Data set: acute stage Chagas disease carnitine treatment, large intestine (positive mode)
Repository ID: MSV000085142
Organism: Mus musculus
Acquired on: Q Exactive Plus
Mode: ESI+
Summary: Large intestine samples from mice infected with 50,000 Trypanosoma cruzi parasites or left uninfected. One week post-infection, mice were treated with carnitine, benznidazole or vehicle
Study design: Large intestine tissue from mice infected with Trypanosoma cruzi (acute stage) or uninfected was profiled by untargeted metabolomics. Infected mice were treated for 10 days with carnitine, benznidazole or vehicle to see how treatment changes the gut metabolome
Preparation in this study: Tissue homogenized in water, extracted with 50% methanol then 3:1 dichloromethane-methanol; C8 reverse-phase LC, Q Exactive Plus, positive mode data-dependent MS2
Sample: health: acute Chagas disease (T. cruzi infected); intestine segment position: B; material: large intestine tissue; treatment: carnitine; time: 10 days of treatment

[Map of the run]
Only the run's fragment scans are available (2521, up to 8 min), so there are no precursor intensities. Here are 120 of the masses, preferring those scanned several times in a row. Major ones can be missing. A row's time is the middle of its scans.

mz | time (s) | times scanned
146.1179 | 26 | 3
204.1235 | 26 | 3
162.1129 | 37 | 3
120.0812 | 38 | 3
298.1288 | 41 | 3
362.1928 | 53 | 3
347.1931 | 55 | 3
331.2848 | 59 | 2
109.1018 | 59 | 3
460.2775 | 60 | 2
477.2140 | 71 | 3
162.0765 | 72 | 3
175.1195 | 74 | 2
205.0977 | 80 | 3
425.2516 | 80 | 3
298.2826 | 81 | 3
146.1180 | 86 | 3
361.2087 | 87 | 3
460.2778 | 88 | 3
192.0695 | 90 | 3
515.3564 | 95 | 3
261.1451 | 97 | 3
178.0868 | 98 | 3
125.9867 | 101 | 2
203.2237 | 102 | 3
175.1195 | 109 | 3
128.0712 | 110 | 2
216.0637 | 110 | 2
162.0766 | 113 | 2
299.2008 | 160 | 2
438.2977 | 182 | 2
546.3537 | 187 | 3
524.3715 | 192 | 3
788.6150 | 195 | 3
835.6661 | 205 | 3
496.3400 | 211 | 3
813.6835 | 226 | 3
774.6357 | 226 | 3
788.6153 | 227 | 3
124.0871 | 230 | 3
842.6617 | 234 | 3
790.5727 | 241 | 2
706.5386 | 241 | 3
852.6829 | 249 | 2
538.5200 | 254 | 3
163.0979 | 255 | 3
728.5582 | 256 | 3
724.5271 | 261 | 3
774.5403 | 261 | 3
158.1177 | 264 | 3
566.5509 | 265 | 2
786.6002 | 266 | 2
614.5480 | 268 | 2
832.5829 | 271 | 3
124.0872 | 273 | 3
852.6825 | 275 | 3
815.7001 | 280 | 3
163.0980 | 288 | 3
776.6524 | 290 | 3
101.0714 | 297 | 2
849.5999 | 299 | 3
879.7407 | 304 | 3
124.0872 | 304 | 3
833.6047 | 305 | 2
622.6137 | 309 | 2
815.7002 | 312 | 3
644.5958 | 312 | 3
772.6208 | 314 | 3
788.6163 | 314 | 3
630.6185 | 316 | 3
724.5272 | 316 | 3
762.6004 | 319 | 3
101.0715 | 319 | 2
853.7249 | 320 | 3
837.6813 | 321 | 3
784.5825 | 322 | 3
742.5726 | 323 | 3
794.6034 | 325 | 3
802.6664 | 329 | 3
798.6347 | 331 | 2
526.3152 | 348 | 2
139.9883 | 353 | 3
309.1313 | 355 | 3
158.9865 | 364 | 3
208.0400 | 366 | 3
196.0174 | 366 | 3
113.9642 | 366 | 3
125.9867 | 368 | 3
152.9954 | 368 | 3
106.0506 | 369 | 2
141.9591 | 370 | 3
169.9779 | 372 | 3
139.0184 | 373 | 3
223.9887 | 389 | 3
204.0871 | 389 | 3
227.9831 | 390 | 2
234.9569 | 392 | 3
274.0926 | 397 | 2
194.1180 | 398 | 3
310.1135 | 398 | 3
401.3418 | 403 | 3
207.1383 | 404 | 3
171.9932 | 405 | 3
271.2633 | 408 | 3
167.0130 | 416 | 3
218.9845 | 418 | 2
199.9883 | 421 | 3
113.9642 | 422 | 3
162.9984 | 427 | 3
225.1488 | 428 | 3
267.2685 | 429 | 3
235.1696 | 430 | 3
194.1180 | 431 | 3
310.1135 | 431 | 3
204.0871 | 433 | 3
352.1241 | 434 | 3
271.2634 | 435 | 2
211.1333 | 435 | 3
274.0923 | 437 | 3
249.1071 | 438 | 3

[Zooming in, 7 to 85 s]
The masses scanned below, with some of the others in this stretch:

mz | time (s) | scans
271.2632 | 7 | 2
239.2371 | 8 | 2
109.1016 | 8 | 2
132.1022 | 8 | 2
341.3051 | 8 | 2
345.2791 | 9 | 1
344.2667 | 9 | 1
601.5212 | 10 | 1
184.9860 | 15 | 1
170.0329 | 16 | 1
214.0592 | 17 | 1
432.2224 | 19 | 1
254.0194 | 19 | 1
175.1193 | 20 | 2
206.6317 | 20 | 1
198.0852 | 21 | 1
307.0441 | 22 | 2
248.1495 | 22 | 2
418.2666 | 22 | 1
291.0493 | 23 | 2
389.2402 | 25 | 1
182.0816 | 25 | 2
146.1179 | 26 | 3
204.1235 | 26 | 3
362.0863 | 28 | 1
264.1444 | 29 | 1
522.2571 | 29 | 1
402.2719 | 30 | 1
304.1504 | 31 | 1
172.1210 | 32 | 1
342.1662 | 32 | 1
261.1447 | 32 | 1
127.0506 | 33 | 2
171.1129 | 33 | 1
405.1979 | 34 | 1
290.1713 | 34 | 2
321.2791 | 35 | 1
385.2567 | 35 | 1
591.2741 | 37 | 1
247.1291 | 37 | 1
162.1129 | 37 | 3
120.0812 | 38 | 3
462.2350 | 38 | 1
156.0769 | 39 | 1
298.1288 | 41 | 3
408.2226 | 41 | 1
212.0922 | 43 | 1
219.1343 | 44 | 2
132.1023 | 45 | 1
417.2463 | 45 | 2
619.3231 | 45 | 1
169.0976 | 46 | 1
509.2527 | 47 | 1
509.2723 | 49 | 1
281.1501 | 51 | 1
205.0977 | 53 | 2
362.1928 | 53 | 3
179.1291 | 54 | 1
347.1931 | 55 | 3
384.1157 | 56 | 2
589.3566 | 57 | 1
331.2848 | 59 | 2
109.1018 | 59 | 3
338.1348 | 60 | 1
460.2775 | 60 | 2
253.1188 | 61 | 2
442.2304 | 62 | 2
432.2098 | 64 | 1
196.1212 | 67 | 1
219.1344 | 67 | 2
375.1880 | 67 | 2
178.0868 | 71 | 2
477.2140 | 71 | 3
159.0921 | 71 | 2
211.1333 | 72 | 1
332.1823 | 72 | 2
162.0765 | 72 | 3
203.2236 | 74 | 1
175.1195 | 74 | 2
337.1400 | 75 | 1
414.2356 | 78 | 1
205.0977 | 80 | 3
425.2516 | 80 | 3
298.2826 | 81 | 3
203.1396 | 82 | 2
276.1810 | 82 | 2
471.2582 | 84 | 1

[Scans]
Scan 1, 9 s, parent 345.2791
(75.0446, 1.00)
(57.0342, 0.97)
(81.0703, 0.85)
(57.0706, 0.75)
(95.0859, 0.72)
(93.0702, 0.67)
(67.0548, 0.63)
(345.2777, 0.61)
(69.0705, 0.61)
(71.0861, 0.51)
Best ion formula, uncertain: C23H37O2+.
Assigned peaks:
  57.0342: C3H5O+
  57.0706: C4H9+
  67.0548: C5H7+
  69.0705: C5H9+
  71.0861: C5H11+
  75.0446: C3H7O2+
  81.0703: C6H9+
  93.0702: C7H9+
  95.0859: C7H11+
  345.2777: precursor

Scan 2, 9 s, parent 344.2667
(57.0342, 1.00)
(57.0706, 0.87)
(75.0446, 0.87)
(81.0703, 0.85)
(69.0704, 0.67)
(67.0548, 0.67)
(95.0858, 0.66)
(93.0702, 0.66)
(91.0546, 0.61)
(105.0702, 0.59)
Best ion formula, uncertain: C23H35O2+. What was isolated is the M+1 isotope of that ion.

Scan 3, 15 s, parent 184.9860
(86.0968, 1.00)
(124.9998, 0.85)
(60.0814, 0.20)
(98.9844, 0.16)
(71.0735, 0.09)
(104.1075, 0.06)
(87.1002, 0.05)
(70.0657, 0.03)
Reads as inorganic or metal-containing ion. A better scan would help confirm this.

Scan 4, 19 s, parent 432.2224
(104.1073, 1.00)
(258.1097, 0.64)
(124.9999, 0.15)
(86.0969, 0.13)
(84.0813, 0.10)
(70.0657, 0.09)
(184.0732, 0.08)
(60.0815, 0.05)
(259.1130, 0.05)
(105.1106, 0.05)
Small ions: 104.1073 C5H14NO+, 86.0969 C5H12N+, 84.0813 C5H10N+, 70.0657 C4H8N+, 60.0815 C3H10N+. Commonly read as 104.1073 (choline), though other structures fit.

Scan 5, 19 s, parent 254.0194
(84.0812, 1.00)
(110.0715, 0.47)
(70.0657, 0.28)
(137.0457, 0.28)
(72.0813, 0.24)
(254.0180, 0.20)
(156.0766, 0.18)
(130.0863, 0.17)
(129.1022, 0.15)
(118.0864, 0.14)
No confident match or formula.

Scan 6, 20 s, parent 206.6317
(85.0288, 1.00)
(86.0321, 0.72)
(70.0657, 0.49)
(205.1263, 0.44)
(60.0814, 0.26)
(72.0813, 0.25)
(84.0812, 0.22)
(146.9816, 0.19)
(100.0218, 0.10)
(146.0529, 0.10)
Unknown.

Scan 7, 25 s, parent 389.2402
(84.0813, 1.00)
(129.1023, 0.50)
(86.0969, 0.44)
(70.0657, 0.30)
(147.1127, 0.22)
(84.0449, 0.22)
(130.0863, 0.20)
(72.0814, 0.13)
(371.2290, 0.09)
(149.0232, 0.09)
[M+H]+ of C17H32N4O6; a weak lead is glutamylleucyllysine, CC(C)CC(NC(=O)C(N)CCC(=O)O)C(=O)NC(CCCCN)C(=O)O or something close to it.
Assigned peaks:
  70.0657: C4H8N+
  72.0814: C4H10N+
  84.0449: C4H6NO+
  84.0813: C5H10N+
  86.0969: C5H12N+
  129.1023: C6H13N2O+
  130.0863: C6H12NO2+
  147.1127: C6H15N2O2+
  149.0232: C8H5O3+
  371.2290: C17H31N4O5+ loss of H2O
Candidates for C17H32N4O6 [M+H]+, with the chance of each:
  glutamylleucyllysine, CC(C)CC(NC(=O)C(N)CCC(=O)O)C(=O)NC(CCCCN)C(=O)O, p=0.21
  leucylglutamyllysine, CC(C)CC(N)C(=O)NC(CCC(=O)O)C(=O)NC(CCCCN)C(=O)O, p=0.09
  glutamylisoleucyllysine, CCC(C)C(NC(=O)C(N)CCC(=O)O)C(=O)NC(CCCCN)C(=O)O, p=0.06
  IEK, CCC(C)C(N)C(=O)NC(CCC(=O)O)C(=O)NC(CCCCN)C(=O)O, p=0.04
  not listed, p=0.60

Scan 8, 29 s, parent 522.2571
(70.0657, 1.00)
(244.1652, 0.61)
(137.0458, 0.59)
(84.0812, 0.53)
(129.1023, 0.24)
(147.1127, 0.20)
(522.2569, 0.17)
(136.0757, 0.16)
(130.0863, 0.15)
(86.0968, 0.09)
Small ions: 147.1127 C6H15N2O2+, 86.0968 C5H12N+, 84.0812 C5H10N+, 70.0657 C4H8N+. Commonly read as 84.0812 (lysine or pipecolate immonium), 70.0657 (proline immonium), though other structures fit.

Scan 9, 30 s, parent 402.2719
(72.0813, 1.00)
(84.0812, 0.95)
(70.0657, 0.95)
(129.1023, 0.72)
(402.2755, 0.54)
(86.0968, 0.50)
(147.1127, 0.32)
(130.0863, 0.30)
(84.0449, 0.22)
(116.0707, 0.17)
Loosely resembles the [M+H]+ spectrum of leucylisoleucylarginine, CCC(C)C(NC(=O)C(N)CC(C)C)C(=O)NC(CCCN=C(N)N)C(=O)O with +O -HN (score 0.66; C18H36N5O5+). Formula candidates: C18H36N5O5+, score 0.23. Small ions: 147.1127 C6H15N2O2+, 116.0707 C5H10NO2+, 86.0968 C5H12N+, 84.0812 C5H10N+, 84.0449 C4H6NO+, 72.0813 C4H10N+, 70.0657 C4H8N+. Commonly read as 86.0968 (leucine or isoleucine immonium), 84.0812 (lysine or pipecolate immonium), 84.0449 (glutamate or glutamine fragment), though other structures fit.

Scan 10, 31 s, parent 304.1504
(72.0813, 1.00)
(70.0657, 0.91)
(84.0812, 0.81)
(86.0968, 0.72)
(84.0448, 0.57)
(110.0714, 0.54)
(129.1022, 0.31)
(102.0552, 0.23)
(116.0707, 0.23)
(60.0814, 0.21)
Likely formula C12H21N3O6 ([M+H]+, ion C12H22N3O6+).
Assigned peaks:
  60.0814: C3H10N+
  70.0657: C4H8N+
  72.0813: C4H10N+
  84.0448: C4H6NO+
  84.0812: C5H10N+
  86.0968: C5H12N+
  102.0552: C4H8NO2+
  110.0714: C5H8N3+
  116.0707: C5H10NO2+
  129.1022: C6H13N2O+

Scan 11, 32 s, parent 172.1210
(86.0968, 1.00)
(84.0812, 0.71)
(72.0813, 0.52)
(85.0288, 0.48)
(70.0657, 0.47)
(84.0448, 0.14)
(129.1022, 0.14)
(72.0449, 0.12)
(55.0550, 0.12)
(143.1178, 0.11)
Unassigned.

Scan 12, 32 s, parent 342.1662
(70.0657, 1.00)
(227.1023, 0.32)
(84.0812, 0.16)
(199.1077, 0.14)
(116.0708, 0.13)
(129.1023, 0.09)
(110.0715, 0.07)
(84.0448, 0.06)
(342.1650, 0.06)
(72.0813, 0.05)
[M+H]+ of C15H23N3O6; probably Pro-Glu-Pro, O=C(O)CCC(NC(=O)C1CCCN1)C(=O)N1CCCC1C(=O)O or a near isomer.
Assigned peaks:
  70.0657: C4H8N+
  72.0813: C4H10N+
  84.0448: C4H6NO+
  84.0812: C5H10N+
  110.0715: C5H8N3+
  116.0708: C5H10NO2+
  129.1023: C6H13N2O+
  199.1077: C9H15N2O3+
  227.1023: C10H15N2O4+
  342.1650: precursor

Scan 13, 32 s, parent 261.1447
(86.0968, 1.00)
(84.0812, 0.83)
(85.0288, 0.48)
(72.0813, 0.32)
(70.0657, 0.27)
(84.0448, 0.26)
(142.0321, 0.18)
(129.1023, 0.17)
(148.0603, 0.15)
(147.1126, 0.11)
[M+H]+ of C11H20N2O5; a weak lead is gamma-Glutamylleucine, CC(C)CC(NC(=O)CCC(N)C(=O)O)C(=O)O or something close to it. A better scan would help confirm this.
Assigned peaks:
  70.0657: C4H8N+
  72.0813: C4H10N+
  84.0448: C4H6NO+
  84.0812: C5H10N+
  85.0288: C4H5O2+
  86.0968: C5H12N+
  129.1023: C6H13N2O+
  147.1126: C6H15N2O2+
  148.0603: C5H10NO4+
Candidates for C11H20N2O5 [M+H]+, with the chance of each:
  gamma-Glutamylleucine, CC(C)CC(NC(=O)CCC(N)C(=O)O)C(=O)O, p=0.18
  gamma-Glu-Ile, CCC(C)C(NC(=O)CCC(N)C(=O)O)C(=O)O, p=0.14
  not listed, p=0.68

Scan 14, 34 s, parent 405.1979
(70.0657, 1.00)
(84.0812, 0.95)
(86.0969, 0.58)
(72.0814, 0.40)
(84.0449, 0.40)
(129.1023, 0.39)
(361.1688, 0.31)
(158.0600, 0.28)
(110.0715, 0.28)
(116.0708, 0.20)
Likely formula C16H28N4O8 ([M+H]+, ion C16H29N4O8+).
Assigned peaks:
  70.0657: C4H8N+
  72.0814: C4H10N+
  84.0449: C4H6NO+
  84.0812: C5H10N+
  86.0969: C5H12N+
  110.0715: C5H8N3+
  116.0708: C5H10NO2+
  129.1023: C6H13N2O+
  158.0600: C10H8NO+

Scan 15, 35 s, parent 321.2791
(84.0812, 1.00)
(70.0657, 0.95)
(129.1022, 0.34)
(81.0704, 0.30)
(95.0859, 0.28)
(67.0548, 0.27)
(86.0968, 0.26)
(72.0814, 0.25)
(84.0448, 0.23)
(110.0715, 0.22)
Small ions: 110.0715 C5H8N3+, 95.0859 C7H11+, 86.0968 C5H12N+, 84.0812 C5H10N+, 84.0448 C4H6NO+, 81.0704 C6H9+, 72.0814 C4H10N+, 70.0657 C4H8N+, 67.0548 C5H7+. Commonly read as 110.0715 (histidine immonium), 86.0968 (leucine or isoleucine immonium), 84.0812 (lysine or pipecolate immonium), though other structures fit.

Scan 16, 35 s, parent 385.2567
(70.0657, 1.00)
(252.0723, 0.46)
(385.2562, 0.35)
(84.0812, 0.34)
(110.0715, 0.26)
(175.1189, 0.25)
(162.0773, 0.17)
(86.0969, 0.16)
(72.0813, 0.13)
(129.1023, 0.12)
[M+H]+ of C17H32N6O4; probably Ile-Pro-Arg, CCC(C)C(N)C(=O)N1CCCC1C(=O)NC(CCCN=C(N)N)C(=O)O or a near isomer.
Assigned peaks:
  70.0657: C4H8N+
  72.0813: C4H10N+
  84.0812: C5H10N+
  86.0969: C5H12N+
  110.0715: C5H8N3+
  129.1023: C6H13N2O+
  175.1189: C6H15N4O2+
  385.2562: precursor

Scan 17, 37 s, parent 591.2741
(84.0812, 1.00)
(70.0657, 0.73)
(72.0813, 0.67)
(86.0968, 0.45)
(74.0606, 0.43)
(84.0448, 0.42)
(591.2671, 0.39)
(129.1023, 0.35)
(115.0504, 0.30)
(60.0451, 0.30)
Small ions: 115.0504 C4H7N2O2+, 86.0968 C5H12N+, 84.0812 C5H10N+, 84.0448 C4H6NO+, 74.0606 C3H8NO+, 72.0813 C4H10N+, 70.0657 C4H8N+, 60.0451 C2H6NO+. Commonly read as 84.0812 (lysine or pipecolate immonium), 84.0448 (glutamate or glutamine fragment), 70.0657 (proline immonium), though other structures fit.

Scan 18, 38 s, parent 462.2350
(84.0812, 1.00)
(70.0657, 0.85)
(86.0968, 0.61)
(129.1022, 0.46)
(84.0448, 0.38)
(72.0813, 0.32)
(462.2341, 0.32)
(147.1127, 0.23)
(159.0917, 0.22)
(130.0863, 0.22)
Formula candidates: C22H32N5O6+, score 0.19. Small ions: 159.0917 C10H11N2+, 147.1127 C6H15N2O2+, 86.0968 C5H12N+, 84.0812 C5H10N+, 84.0448 C4H6NO+, 72.0813 C4H10N+, 70.0657 C4H8N+. Commonly read as 159.0917 (tryptophan immonium), 86.0968 (leucine or isoleucine immonium), 84.0812 (lysine or pipecolate immonium), though other structures fit.

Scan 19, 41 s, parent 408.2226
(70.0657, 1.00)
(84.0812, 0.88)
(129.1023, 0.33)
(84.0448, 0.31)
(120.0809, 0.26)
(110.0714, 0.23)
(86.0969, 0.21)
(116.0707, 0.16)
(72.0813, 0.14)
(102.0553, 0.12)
Small ions: 120.0809 C8H10N+, 116.0707 C5H10NO2+, 110.0714 C5H8N3+, 102.0553 C4H8NO2+, 86.0969 C5H12N+, 84.0812 C5H10N+, 84.0448 C4H6NO+, 72.0813 C4H10N+, 70.0657 C4H8N+. Commonly read as 120.0809 (phenylalanine immonium), 110.0714 (histidine immonium), 86.0969 (leucine or isoleucine immonium), though other structures fit.

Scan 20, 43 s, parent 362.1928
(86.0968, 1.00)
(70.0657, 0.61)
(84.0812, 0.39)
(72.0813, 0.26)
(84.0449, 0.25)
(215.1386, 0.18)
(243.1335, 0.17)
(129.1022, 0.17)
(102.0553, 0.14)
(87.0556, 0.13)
Likely formula C15H27N3O7 ([M+H]+, ion C15H28N3O7+).
Assigned peaks:
  70.0657: C4H8N+
  72.0813: C4H10N+
  84.0449: C4H6NO+
  84.0812: C5H10N+
  86.0968: C5H12N+
  87.0556: C3H7N2O+
  102.0553: C4H8NO2+
  129.1022: C6H13N2O+
  215.1386: C10H19N2O3+
  243.1335: C11H19N2O4+

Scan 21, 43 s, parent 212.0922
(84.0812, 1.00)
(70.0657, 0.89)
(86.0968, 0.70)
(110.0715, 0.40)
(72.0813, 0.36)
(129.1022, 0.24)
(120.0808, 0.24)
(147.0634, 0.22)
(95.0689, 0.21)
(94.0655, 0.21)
Best ion formula, uncertain: C10H14NO4+.
Assigned peaks:
  70.0657: C4H8N+
  72.0813: C4H10N+
  84.0812: C5H10N+
  94.0655: C6H8N+
  120.0808: C8H10N+ loss of C2H4O4

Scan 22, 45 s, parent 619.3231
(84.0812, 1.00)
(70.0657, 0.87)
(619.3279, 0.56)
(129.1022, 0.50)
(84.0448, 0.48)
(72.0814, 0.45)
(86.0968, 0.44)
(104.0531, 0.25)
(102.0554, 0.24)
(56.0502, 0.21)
Likely formula C25H46N8O8S ([M+H]+, ion C25H47N8O8S+).
Assigned peaks:
  56.0502: C3H6N+
  70.0657: C4H8N+
  72.0814: C4H10N+
  84.0448: C4H6NO+
  84.0812: C5H10N+
  86.0968: C5H12N+
  102.0554: C4H8NO2+
  104.0531: C4H10NS+
  129.1022: C6H13N2O+
  619.3279: precursor

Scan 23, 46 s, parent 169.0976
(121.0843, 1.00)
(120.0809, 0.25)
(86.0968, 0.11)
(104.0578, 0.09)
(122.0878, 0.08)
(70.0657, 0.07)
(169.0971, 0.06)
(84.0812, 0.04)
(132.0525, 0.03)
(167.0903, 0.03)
Best ion formula, uncertain: C8H13N2O2+. Another ion of the same compound would help confirm this. Much of the strong signal is not assigned to this ion.

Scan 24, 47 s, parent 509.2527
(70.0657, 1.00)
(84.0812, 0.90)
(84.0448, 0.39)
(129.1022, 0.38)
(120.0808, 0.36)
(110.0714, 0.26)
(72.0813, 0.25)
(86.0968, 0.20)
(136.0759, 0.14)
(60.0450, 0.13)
Small ions: 120.0808 C8H10N+, 110.0714 C5H8N3+, 86.0968 C5H12N+, 84.0812 C5H10N+, 84.0448 C4H6NO+, 72.0813 C4H10N+, 70.0657 C4H8N+, 60.0450 C2H6NO+. Commonly read as 120.0808 (phenylalanine immonium), 110.0714 (histidine immonium), 86.0968 (leucine or isoleucine immonium), though other structures fit.

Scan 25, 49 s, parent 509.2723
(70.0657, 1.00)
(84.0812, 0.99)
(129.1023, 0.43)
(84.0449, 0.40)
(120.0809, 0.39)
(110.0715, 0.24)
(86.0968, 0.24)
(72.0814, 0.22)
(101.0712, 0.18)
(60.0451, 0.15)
Formula candidates: C23H37N6O7+, score 0.08. Small ions: 120.0809 C8H10N+, 110.0715 C5H8N3+, 101.0712 C4H9N2O+, 86.0968 C5H12N+, 84.0812 C5H10N+, 84.0449 C4H6NO+, 72.0814 C4H10N+, 70.0657 C4H8N+, 60.0451 C2H6NO+. Commonly read as 120.0809 (phenylalanine immonium), 110.0715 (histidine immonium), 86.0968 (leucine or isoleucine immonium), though other structures fit.

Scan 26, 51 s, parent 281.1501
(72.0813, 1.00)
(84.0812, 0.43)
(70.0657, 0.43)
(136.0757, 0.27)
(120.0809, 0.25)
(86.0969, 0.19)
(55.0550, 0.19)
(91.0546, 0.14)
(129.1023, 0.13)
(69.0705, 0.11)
[M+H]+ of C14H20N2O4; a weak lead is Val-Tyr, CC(C)C(N)C(=O)NC(Cc1ccc(O)cc1)C(=O)O or something close to it.
Assigned peaks:
  55.0550: C4H7+
  69.0705: C5H9+
  70.0657: C4H8N+
  72.0813: C4H10N+
  84.0812: C5H10N+
  86.0969: C5H12N+
  91.0546: C7H7+
  120.0809: C8H10N+
  129.1023: C6H13N2O+
  136.0757: C8H10NO+

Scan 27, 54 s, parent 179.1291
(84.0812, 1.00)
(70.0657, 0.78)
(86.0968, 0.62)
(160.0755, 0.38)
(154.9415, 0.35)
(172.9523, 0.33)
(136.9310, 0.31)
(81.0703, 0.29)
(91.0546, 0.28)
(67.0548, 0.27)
Best ion formula, uncertain: C9H15N4+. This spectrum alone may not be enough to confirm it.
Assigned peaks:
  67.0548: C5H7+
  70.0657: C4H8N+
  81.0703: C6H9+ loss of C3H6N4
  84.0812: C5H10N+ loss of C4H5N3
  86.0968: C5H12N+ loss of C4H3N3
  91.0546: C7H7+ loss of C2H8N4

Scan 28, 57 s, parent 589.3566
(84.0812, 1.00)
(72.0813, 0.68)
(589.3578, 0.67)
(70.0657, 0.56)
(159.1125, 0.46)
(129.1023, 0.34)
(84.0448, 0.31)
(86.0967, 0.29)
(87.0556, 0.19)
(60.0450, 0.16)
Formula candidates: C26H49N6O9+, score 0.10. Small ions: 87.0556 C3H7N2O+, 86.0967 C5H12N+, 84.0812 C5H10N+, 84.0448 C4H6NO+, 72.0813 C4H10N+, 70.0657 C4H8N+, 60.0450 C2H6NO+. Commonly read as 86.0967 (leucine or isoleucine immonium), 84.0812 (lysine or pipecolate immonium), 84.0448 (glutamate or glutamine fragment), though other structures fit.

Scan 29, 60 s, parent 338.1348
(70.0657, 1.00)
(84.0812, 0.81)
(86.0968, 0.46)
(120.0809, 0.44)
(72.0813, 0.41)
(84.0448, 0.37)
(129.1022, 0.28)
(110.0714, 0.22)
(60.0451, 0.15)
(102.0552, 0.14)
Formula candidates: C15H20N3O6+, score 0.65. Top candidate: [M+H]+ of C15H19N3O6. Under C15H20N3O6+: fragments: 129.1022 C6H13N2O+, 120.0809 C8H10N+, 110.0714 C5H8N3+, 102.0552 C4H8NO2+, 86.0968 C5H12N+, 84.0812 C5H10N+, 84.0448 C4H6NO+, 72.0813 C4H10N+, 70.0657 C4H8N+, 60.0451 C2H6NO+.

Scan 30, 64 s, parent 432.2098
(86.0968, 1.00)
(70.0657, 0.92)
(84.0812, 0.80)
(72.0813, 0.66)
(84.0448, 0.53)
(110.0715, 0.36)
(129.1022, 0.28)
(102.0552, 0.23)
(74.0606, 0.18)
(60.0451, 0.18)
Likely formula C17H29N5O8 ([M+H]+, ion C17H30N5O8+).
Assigned peaks:
  60.0451: C2H6NO+
  70.0657: C4H8N+
  72.0813: C4H10N+
  74.0606: C3H8NO+
  84.0448: C4H6NO+
  84.0812: C5H10N+
  86.0968: C5H12N+
  102.0552: C4H8NO2+
  110.0715: C5H8N3+
  129.1022: C6H13N2O+

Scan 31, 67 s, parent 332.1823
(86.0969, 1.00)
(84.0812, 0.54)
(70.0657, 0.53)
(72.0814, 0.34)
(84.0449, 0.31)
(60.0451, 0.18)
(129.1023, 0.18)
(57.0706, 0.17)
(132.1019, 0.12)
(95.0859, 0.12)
Best ion formula, uncertain: C14H26N3O6+.
Assigned peaks:
  57.0706: C4H9+
  60.0451: C2H6NO+
  70.0657: C4H8N+
  72.0814: C4H10N+
  84.0449: C4H6NO+
  84.0812: C5H10N+
  86.0969: C5H12N+
  95.0859: C7H11+
  129.1023: C6H13N2O+
  132.1019: C6H14NO2+

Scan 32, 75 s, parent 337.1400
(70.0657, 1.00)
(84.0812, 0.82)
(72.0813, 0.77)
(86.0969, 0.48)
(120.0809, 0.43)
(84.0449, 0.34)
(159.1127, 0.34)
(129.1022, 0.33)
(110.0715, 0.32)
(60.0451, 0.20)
Formula candidates: C16H21N2O6+, score 0.68. Top candidate: [M+H]+ of C16H20N2O6. Under C16H21N2O6+: peaks explained: 159.1127 C7H15N2O2+, 129.1022 C6H13N2O+, 120.0809 C8H10N+, 86.0969 C5H12N+, 84.0812 C5H10N+, 84.0449 C4H6NO+, 72.0813 C4H10N+, 70.0657 C4H8N+, 60.0451 C2H6NO+.

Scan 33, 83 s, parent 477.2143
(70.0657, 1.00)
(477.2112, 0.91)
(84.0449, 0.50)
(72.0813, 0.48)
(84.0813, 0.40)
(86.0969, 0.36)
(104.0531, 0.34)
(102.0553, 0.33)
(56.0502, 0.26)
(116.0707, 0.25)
Likely formula C18H32N6O7S ([M+H]+, ion C18H33N6O7S+).
Assigned peaks:
  56.0502: C3H6N+
  70.0657: C4H8N+
  72.0813: C4H10N+
  84.0449: C4H6NO+
  84.0813: C5H10N+
  86.0969: C5H12N+
  102.0553: C4H8NO2+
  104.0531: C4H10NS+
  116.0707: C5H10NO2+
  477.2112: precursor
Candidates for C18H32N6O7S [M+H]+, with the chance of each:
  CSCCC(NC(C)=O)C(=O)NC(CCC(=O)O)C(=O)NC(CCCNC(=N)N)C(=O)O (in silico), p=0.11
  not listed, p=0.89

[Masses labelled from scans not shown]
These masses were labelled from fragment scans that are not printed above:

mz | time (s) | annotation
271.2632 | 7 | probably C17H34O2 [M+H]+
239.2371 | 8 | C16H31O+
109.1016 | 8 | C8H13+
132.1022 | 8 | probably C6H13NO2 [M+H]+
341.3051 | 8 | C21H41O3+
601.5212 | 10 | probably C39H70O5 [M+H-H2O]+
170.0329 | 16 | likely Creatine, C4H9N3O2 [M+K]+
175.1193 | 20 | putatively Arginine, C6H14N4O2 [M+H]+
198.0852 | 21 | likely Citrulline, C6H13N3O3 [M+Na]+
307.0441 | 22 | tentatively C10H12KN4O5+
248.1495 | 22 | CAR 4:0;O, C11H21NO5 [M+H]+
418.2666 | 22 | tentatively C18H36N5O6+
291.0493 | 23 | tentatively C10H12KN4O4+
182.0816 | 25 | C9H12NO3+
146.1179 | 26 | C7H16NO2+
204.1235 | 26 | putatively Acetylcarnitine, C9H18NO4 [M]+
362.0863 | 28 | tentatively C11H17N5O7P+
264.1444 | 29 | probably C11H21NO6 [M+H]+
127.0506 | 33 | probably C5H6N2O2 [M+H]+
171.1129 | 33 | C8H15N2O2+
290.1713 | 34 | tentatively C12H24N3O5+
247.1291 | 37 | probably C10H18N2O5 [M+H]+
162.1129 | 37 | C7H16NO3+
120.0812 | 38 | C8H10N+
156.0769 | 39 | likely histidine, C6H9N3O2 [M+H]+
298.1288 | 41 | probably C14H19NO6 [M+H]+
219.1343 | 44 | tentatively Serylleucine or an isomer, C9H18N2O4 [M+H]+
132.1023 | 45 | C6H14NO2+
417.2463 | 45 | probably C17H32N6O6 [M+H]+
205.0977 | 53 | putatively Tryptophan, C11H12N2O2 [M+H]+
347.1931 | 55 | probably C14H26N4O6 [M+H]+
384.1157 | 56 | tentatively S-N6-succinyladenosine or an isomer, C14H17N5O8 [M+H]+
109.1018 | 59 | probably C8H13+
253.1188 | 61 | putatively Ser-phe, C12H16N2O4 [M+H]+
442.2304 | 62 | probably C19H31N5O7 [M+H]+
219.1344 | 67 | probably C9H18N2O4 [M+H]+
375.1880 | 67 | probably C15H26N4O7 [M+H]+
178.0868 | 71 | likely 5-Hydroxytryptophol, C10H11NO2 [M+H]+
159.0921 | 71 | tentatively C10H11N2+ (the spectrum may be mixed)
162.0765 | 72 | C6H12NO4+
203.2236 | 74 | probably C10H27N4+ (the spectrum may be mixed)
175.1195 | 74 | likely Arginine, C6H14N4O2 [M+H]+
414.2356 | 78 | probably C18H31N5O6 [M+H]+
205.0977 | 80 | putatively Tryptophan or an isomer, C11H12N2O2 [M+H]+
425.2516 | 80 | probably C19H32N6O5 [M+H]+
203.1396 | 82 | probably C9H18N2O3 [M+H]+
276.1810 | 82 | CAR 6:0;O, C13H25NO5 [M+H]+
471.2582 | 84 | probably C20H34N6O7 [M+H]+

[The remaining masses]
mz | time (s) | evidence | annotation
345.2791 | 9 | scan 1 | tentatively C23H37O2+
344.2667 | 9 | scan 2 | perhaps an isotope peak of C23H35O2+
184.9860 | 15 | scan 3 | probably an inorganic or metal-containing ion
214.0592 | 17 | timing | probably [M+K]+ of the molecule that gives 198.0852 (likely Citrulline)
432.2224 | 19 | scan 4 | unknown
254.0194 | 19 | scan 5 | unknown
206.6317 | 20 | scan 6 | unknown
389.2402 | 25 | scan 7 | tentatively glutamylleucyllysine or an isomer, C17H32N4O6 [M+H]+
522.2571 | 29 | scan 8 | unknown
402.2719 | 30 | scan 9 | unknown
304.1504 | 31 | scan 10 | probably C12H21N3O6 [M+H]+
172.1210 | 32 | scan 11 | unknown
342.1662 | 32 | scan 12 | likely Pro-Glu-Pro or an isomer, C15H23N3O6 [M+H]+
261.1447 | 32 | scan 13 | tentatively gamma-Glutamylleucine or an isomer, C11H20N2O5 [M+H]+
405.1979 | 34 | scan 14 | probably C16H28N4O8 [M+H]+
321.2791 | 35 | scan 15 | unknown
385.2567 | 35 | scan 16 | likely Ile-Pro-Arg or an isomer, C17H32N6O4 [M+H]+
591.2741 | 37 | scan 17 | unknown
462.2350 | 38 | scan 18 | unknown
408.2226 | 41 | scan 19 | unknown
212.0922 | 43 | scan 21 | tentatively C10H14NO4+
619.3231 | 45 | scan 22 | probably C25H46N8O8S [M+H]+
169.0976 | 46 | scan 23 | tentatively C8H13N2O2+ (the spectrum may be mixed)
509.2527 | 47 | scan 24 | unknown
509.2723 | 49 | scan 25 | unknown
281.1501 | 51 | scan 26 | tentatively Val-Tyr or an isomer, C14H20N2O4 [M+H]+
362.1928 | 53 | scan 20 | probably C15H27N3O7 [M+H]+
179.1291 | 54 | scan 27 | tentatively C9H15N4+
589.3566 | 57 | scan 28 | unknown
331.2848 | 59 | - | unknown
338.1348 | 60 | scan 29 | unknown
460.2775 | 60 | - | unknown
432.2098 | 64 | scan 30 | probably C17H29N5O8 [M+H]+
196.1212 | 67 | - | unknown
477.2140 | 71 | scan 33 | probably C18H32N6O7S [M+H]+
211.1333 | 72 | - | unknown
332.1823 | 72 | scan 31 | tentatively C14H26N3O6+
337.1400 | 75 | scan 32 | unknown
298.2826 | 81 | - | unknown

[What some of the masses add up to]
- At 21 s, 2 masses probably come from one molecule, likely Citrulline (C6H13N3O3): 198.0852 [M+Na]+ and 214.0592 [M+K]+.